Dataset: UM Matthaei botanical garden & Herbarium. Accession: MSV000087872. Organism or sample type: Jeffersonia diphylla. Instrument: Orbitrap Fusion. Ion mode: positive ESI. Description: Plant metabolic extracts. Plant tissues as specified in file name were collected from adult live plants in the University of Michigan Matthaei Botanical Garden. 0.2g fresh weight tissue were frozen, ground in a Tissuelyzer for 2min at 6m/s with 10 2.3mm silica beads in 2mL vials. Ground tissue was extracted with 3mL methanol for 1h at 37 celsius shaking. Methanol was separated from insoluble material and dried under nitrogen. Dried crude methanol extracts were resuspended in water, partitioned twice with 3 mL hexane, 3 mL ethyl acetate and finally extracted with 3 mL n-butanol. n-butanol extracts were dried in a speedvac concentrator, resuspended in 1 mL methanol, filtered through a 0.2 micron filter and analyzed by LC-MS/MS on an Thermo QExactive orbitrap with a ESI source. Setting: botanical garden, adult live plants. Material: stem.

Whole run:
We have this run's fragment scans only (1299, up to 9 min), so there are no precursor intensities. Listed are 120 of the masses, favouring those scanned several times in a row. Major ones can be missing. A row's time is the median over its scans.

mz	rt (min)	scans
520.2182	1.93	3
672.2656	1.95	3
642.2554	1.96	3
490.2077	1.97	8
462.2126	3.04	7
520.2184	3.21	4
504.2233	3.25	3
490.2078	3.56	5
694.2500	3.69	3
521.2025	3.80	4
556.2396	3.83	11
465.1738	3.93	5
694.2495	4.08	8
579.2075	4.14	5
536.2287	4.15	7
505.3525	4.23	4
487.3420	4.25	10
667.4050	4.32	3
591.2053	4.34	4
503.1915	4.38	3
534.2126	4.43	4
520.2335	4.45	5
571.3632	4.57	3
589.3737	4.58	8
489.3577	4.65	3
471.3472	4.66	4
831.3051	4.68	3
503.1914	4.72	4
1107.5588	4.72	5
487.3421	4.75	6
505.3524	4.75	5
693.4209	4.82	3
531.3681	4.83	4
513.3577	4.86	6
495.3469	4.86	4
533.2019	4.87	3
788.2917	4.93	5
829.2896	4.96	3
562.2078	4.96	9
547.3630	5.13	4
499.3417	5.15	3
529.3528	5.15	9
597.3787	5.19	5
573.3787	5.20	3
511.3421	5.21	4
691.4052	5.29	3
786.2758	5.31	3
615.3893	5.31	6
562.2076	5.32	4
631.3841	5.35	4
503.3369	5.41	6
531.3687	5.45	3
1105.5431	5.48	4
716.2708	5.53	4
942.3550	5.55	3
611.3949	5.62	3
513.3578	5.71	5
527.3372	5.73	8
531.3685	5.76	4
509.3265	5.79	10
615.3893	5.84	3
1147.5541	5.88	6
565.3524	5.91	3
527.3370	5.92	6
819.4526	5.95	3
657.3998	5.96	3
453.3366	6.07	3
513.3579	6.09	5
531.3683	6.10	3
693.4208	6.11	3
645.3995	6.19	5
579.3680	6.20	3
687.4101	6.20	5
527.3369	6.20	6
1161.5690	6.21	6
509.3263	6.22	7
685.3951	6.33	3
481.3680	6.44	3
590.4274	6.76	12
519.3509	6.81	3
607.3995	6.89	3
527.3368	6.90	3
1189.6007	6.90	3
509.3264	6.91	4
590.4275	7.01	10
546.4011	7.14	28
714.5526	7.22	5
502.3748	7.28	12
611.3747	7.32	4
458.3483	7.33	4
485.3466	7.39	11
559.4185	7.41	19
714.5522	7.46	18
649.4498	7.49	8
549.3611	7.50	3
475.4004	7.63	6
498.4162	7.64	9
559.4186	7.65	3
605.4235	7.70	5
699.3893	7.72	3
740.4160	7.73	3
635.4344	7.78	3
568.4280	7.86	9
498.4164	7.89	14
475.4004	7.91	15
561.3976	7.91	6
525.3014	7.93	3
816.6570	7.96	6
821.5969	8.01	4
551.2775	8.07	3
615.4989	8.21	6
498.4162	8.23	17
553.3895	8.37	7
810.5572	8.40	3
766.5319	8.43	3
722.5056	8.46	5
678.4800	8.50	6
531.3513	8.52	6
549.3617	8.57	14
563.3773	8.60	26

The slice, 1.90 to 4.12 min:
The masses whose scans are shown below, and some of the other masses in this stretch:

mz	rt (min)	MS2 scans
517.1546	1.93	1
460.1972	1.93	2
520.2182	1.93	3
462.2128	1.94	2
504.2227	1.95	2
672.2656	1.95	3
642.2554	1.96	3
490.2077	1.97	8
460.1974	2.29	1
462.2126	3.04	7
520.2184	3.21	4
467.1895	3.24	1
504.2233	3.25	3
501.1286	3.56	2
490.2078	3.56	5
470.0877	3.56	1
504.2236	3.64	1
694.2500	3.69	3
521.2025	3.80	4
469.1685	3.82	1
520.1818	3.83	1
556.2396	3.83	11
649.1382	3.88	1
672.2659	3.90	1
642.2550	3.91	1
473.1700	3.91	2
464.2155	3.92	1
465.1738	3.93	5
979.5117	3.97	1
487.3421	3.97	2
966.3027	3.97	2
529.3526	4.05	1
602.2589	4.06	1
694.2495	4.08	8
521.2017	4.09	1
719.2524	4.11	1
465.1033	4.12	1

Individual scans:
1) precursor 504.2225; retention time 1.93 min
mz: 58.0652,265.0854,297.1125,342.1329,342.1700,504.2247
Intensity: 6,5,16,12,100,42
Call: Ion formula C26H34NO9+; adduct and structure open.
Peaks: m/z 58.0652 C3H8N+; m/z 265.0854 C17H13O3+; m/z 297.1125 C18H17O4+; m/z 342.1329 C19H20NO5+; m/z 342.1700 C20H24NO4+; m/z 504.2247 precursor

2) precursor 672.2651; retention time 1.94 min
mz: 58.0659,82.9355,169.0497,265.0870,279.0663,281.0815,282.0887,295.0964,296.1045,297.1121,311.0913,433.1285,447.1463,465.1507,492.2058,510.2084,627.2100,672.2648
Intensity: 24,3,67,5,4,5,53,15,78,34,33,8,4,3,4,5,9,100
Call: Precursor loses C2H7N to 627.2100. Small ions: 58.0659 C3H8N+. Candidate ion formulas, none certain: C34H42NO13+, score 0.48. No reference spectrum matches.

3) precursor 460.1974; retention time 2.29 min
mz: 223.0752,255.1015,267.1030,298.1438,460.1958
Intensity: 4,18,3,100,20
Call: Precursor loses C6H10O5 to 298.1438. Candidate ion formulas, none certain: C24H30NO8+, score 0.78. Under C24H30NO8+: assigned product ions: 298.1438 C18H20NO3+, 255.1015 C16H15O3+. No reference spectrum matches.

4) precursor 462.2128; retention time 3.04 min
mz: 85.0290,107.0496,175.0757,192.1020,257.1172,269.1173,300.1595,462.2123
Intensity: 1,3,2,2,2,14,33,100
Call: C24H32NO8+; most likely C24H31NO8 as [M+H]+. No structure assigned. Likely class: Isoquinolines and derivatives.
Peaks: m/z 107.0496 C7H7O+; m/z 175.0757 C11H11O2+; m/z 192.1020 C11H14NO2+; m/z 257.1172 C16H17O3+; m/z 269.1173 C17H17O3+; m/z 300.1595 C18H22NO3+; m/z 462.2123 precursor

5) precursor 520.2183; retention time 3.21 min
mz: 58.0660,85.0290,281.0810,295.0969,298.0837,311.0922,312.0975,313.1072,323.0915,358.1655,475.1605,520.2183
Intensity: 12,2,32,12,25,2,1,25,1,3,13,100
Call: Ion formula C26H34NO10+; adduct and structure open.
Peaks: m/z 58.0660 C3H8N+; m/z 85.0290 C4H5O2+; m/z 281.0810 C17H13O4+; m/z 295.0969 C18H15O4+; m/z 298.0837 C17H14O5+•; m/z 311.0922 C18H15O5+; m/z 313.1072 C18H17O5+; m/z 358.1655 C20H24NO5+; m/z 475.1605 C24H27O10+ (loss of C2H7N); m/z 520.2183 precursor

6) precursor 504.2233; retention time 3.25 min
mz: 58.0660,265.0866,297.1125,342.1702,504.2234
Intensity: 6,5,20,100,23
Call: Ion formula C26H34NO9+; adduct and structure open.
Peaks: m/z 58.0660 C3H8N+; m/z 265.0866 C17H13O3+; m/z 297.1125 C18H17O4+; m/z 342.1702 C20H24NO4+; m/z 504.2234 precursor

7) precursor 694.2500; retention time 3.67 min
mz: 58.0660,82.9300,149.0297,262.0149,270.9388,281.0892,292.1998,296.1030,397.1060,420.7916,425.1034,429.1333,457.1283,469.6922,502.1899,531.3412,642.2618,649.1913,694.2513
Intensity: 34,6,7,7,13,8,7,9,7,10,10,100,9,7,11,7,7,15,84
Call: Precursor loses C2H7N to 649.1913. Small ions: 58.0660 C3H8N+. Formula: undetermined. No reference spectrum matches.

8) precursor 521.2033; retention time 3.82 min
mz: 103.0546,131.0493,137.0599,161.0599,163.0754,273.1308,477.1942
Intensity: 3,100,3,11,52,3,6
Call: Ion formula C26H33O11+; adduct and structure open.
Peaks: m/z 131.0493 C9H7O+; m/z 161.0599 C10H9O2+; m/z 163.0754 C10H11O2+

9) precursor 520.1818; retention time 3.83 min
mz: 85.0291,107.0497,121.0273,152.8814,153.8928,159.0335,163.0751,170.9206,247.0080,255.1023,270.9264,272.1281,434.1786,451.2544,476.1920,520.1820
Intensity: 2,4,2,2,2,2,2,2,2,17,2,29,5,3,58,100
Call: C25H30NO11+; most likely C25H29NO11 as [M+H]+. No structure assigned. Likely class: Isoquinolines and derivatives.
Peaks: m/z 107.0497 C7H7O+; m/z 163.0751 C10H11O2+; m/z 255.1023 C16H15O3+; m/z 272.1281 C16H18NO3+; m/z 476.1920 C24H30NO9+ (loss of CO2); m/z 520.1820 precursor

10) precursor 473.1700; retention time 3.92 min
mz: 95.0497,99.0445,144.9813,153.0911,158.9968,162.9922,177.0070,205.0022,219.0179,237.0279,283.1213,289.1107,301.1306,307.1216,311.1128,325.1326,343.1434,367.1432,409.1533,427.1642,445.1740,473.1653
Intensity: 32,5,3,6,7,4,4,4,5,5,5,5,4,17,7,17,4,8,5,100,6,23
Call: Precursor loses CH2O2 to 427.1642. Small ions: 95.0497 C6H7O+. Candidate ion formulas, none certain: C19H29N4O8S+, score 0.14. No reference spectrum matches.

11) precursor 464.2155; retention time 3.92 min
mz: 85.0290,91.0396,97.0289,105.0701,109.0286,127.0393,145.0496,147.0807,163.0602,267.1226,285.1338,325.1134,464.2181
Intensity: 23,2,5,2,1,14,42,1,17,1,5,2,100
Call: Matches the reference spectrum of Phenethyl sophoroside. Formula C20H30O11, ion [M+NH4]+, structure OCC1OC(OC2C(OCCc3ccccc3)OC(CO)C(O)C2O)C(O)C(O)C1O. Regioisomers cannot be ruled out by MS2.
Peaks: m/z 85.0290 C4H5O2+; m/z 91.0396 C3H7O3+; m/z 97.0289 C5H5O2+; m/z 105.0701 C8H9+; m/z 109.0286 C6H5O2+; m/z 127.0393 C6H7O3+; m/z 145.0496 C6H9O4+; m/z 147.0807 C10H11O+; m/z 163.0602 C6H11O5+; m/z 285.1338 C14H21O6+; m/z 325.1134 C12H21O10+; m/z 464.2181 precursor

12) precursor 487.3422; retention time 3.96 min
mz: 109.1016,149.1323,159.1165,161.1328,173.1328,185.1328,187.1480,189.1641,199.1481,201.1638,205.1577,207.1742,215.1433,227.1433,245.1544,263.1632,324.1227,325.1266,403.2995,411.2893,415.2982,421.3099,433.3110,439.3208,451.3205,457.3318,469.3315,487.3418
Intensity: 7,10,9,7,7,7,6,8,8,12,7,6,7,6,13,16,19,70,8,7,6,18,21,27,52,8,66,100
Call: Ion formula C30H47O5+; adduct and structure open.
Peaks: m/z 109.1016 C8H13+; m/z 161.1328 C12H17+; m/z 185.1328 C14H17+; m/z 187.1480 C14H19+; m/z 199.1481 C15H19+; m/z 201.1638 C15H21+; m/z 207.1742 C14H23O+; m/z 215.1433 C15H19O+; m/z 227.1433 C16H19O+; m/z 245.1544 C16H21O2+; m/z 263.1632 C16H23O3+; m/z 403.2995 C29H39O+; m/z 411.2893 C27H39O3+ (loss of C3H8O2); m/z 415.2982 C30H39O+; m/z 421.3099 C29H41O2+; m/z 433.3110 C30H41O2+ (loss of 3 H2O); m/z 439.3208 C29H43O3+ (loss of CH4O2); m/z 451.3205 C30H43O3+ (loss of 2 H2O); m/z 457.3318 C29H45O4+ (loss of CH2O); m/z 469.3315 C30H45O4+ (loss of H2O); m/z 487.3418 precursor

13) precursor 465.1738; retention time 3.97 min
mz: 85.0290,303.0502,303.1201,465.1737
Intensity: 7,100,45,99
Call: Ion formula C21H30NaO10+; adduct and structure open. This scan alone may not settle the call.

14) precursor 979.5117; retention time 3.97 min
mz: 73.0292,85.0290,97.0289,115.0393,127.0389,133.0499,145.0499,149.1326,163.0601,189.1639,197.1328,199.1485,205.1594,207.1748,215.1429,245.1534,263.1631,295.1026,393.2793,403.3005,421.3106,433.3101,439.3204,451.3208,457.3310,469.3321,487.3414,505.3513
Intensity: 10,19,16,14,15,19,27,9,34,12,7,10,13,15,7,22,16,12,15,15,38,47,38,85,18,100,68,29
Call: C47H79O21+; most likely C47H78O21 as [M+H]+. No structure assigned. Likely class: Prenol lipids.
Peaks: m/z 73.0292 C3H5O2+; m/z 85.0290 C4H5O2+; m/z 97.0289 C5H5O2+; m/z 115.0393 C5H7O3+; m/z 127.0389 C6H7O3+; m/z 133.0499 C5H9O4+; m/z 145.0499 C6H9O4+; m/z 163.0601 C6H11O5+; m/z 197.1328 C15H17+; m/z 199.1485 C15H19+; m/z 205.1594 C14H21O+; m/z 207.1748 C14H23O+; m/z 215.1429 C15H19O+; m/z 245.1534 C16H21O2+; m/z 263.1631 C16H23O3+; m/z 295.1026 C11H19O9+; m/z 393.2793 C27H37O2+; m/z 403.3005 C29H39O+; m/z 421.3106 C29H41O2+; m/z 433.3101 C30H41O2+; m/z 439.3204 C29H43O3+; m/z 451.3208 C30H43O3+; m/z 457.3310 C29H45O4+; m/z 469.3321 C30H45O4+; m/z 487.3414 C30H47O5+; m/z 505.3513 C30H49O6+

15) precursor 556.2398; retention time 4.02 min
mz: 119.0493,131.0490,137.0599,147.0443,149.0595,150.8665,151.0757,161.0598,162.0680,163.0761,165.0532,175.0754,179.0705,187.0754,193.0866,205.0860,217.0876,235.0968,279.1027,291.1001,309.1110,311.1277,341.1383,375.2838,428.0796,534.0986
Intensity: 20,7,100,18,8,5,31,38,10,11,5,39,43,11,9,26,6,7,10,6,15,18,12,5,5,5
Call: [M+NH4]+ of C26H34O12; a weak lead is COc1cc(C(OC2OC(CO)C(O)C(O)C2O)C(CO)Oc2ccc(C=CCO)cc2OC)ccc1O or something close to it.
Peaks: m/z 119.0493 C8H7O+; m/z 131.0490 C9H7O+; m/z 137.0599 C8H9O2+; m/z 147.0443 C9H7O2+; m/z 149.0595 C9H9O2+; m/z 151.0757 C9H11O2+; m/z 161.0598 C10H9O2+; m/z 163.0761 C10H11O2+; m/z 175.0754 C11H11O2+; m/z 179.0705 C10H11O3+; m/z 187.0754 C12H11O2+; m/z 193.0866 C11H13O3+; m/z 205.0860 C12H13O3+; m/z 235.0968 C13H15O4+; m/z 279.1027 C18H15O3+

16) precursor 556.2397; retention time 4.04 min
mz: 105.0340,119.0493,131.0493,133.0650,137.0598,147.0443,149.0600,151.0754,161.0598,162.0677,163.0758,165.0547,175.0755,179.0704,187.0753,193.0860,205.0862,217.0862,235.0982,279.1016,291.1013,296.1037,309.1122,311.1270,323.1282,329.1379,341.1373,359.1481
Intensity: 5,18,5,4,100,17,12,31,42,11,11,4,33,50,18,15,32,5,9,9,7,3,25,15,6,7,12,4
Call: [M+NH4]+ of C26H34O12; a weak lead is COc1cc(C(OC2OC(CO)C(O)C(O)C2O)C(CO)Oc2ccc(C=CCO)cc2OC)ccc1O or something close to it.
Peaks: m/z 105.0340 C7H5O+; m/z 119.0493 C8H7O+; m/z 131.0493 C9H7O+; m/z 137.0598 C8H9O2+; m/z 147.0443 C9H7O2+; m/z 149.0600 C9H9O2+; m/z 151.0754 C9H11O2+; m/z 161.0598 C10H9O2+; m/z 162.0677 C10H10O2+•; m/z 163.0758 C10H11O2+; m/z 165.0547 C9H9O3+; m/z 175.0755 C11H11O2+; m/z 179.0704 C10H11O3+; m/z 187.0753 C12H11O2+; m/z 193.0860 C11H13O3+; m/z 205.0862 C12H13O3+; m/z 217.0862 C13H13O3+; m/z 279.1016 C18H15O3+; m/z 291.1013 C19H15O3+; m/z 329.1379 C19H21O5+; m/z 359.1481 C20H23O6+

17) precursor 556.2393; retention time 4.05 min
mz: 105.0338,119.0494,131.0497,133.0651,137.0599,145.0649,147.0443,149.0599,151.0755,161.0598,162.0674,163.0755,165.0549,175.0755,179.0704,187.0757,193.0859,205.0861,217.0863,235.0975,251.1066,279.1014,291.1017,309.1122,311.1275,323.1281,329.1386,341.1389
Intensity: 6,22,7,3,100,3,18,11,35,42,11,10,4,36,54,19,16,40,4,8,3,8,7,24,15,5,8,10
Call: [M+NH4]+ of C26H34O12; a weak lead is COc1cc(C(OC2OC(CO)C(O)C(O)C2O)C(CO)Oc2ccc(C=CCO)cc2OC)ccc1O or something close to it.
Peaks: m/z 105.0338 C7H5O+; m/z 119.0494 C8H7O+; m/z 131.0497 C9H7O+; m/z 137.0599 C8H9O2+; m/z 147.0443 C9H7O2+; m/z 149.0599 C9H9O2+; m/z 151.0755 C9H11O2+; m/z 161.0598 C10H9O2+; m/z 162.0674 C10H10O2+•; m/z 163.0755 C10H11O2+; m/z 165.0549 C9H9O3+; m/z 175.0755 C11H11O2+; m/z 179.0704 C10H11O3+; m/z 187.0757 C12H11O2+; m/z 193.0859 C11H13O3+; m/z 205.0861 C12H13O3+; m/z 235.0975 C13H15O4+; m/z 279.1014 C18H15O3+; m/z 291.1017 C19H15O3+; m/z 329.1386 C19H21O5+

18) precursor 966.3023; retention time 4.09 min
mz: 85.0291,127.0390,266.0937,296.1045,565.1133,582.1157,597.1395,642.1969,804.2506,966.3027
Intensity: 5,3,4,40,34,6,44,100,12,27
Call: Precursor loses C6H10O5 to 804.2506, C12H20O10 to 642.1969. Formula: undetermined. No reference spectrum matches.

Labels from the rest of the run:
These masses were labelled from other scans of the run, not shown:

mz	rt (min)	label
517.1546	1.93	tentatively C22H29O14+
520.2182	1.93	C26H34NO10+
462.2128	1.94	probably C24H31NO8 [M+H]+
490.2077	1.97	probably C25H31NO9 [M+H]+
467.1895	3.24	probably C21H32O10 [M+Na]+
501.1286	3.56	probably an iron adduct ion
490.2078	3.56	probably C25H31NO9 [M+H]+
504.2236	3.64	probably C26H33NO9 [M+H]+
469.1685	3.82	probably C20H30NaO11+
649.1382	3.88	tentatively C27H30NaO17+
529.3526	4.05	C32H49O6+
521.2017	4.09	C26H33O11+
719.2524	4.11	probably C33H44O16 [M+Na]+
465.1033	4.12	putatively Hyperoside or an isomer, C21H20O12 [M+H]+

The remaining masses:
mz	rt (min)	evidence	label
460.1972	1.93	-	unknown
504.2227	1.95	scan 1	C26H34NO9+
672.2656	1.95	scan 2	unknown
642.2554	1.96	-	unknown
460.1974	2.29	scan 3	unknown
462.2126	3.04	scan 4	probably C24H31NO8 [M+H]+
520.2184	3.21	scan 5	C26H34NO10+
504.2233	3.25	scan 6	C26H34NO9+
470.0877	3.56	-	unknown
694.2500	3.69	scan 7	unknown
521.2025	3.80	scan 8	C26H33O11+
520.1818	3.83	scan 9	probably C25H29NO11 [M+H]+
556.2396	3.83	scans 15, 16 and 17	tentatively COc1cc(C(OC2OC(CO)C(O)C(O)C2O)C(CO)Oc2ccc(C=CCO)cc2OC)ccc1O or an isomer, C26H34O12 [M+NH4]+
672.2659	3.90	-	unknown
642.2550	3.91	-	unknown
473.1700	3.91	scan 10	unknown
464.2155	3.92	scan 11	putatively Phenethyl sophoroside or an isomer, C20H30O11 [M+NH4]+
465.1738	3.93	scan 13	probably C21H30NaO10+
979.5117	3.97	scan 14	probably C47H78O21 [M+H]+
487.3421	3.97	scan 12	C30H47O5+
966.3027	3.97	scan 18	unknown
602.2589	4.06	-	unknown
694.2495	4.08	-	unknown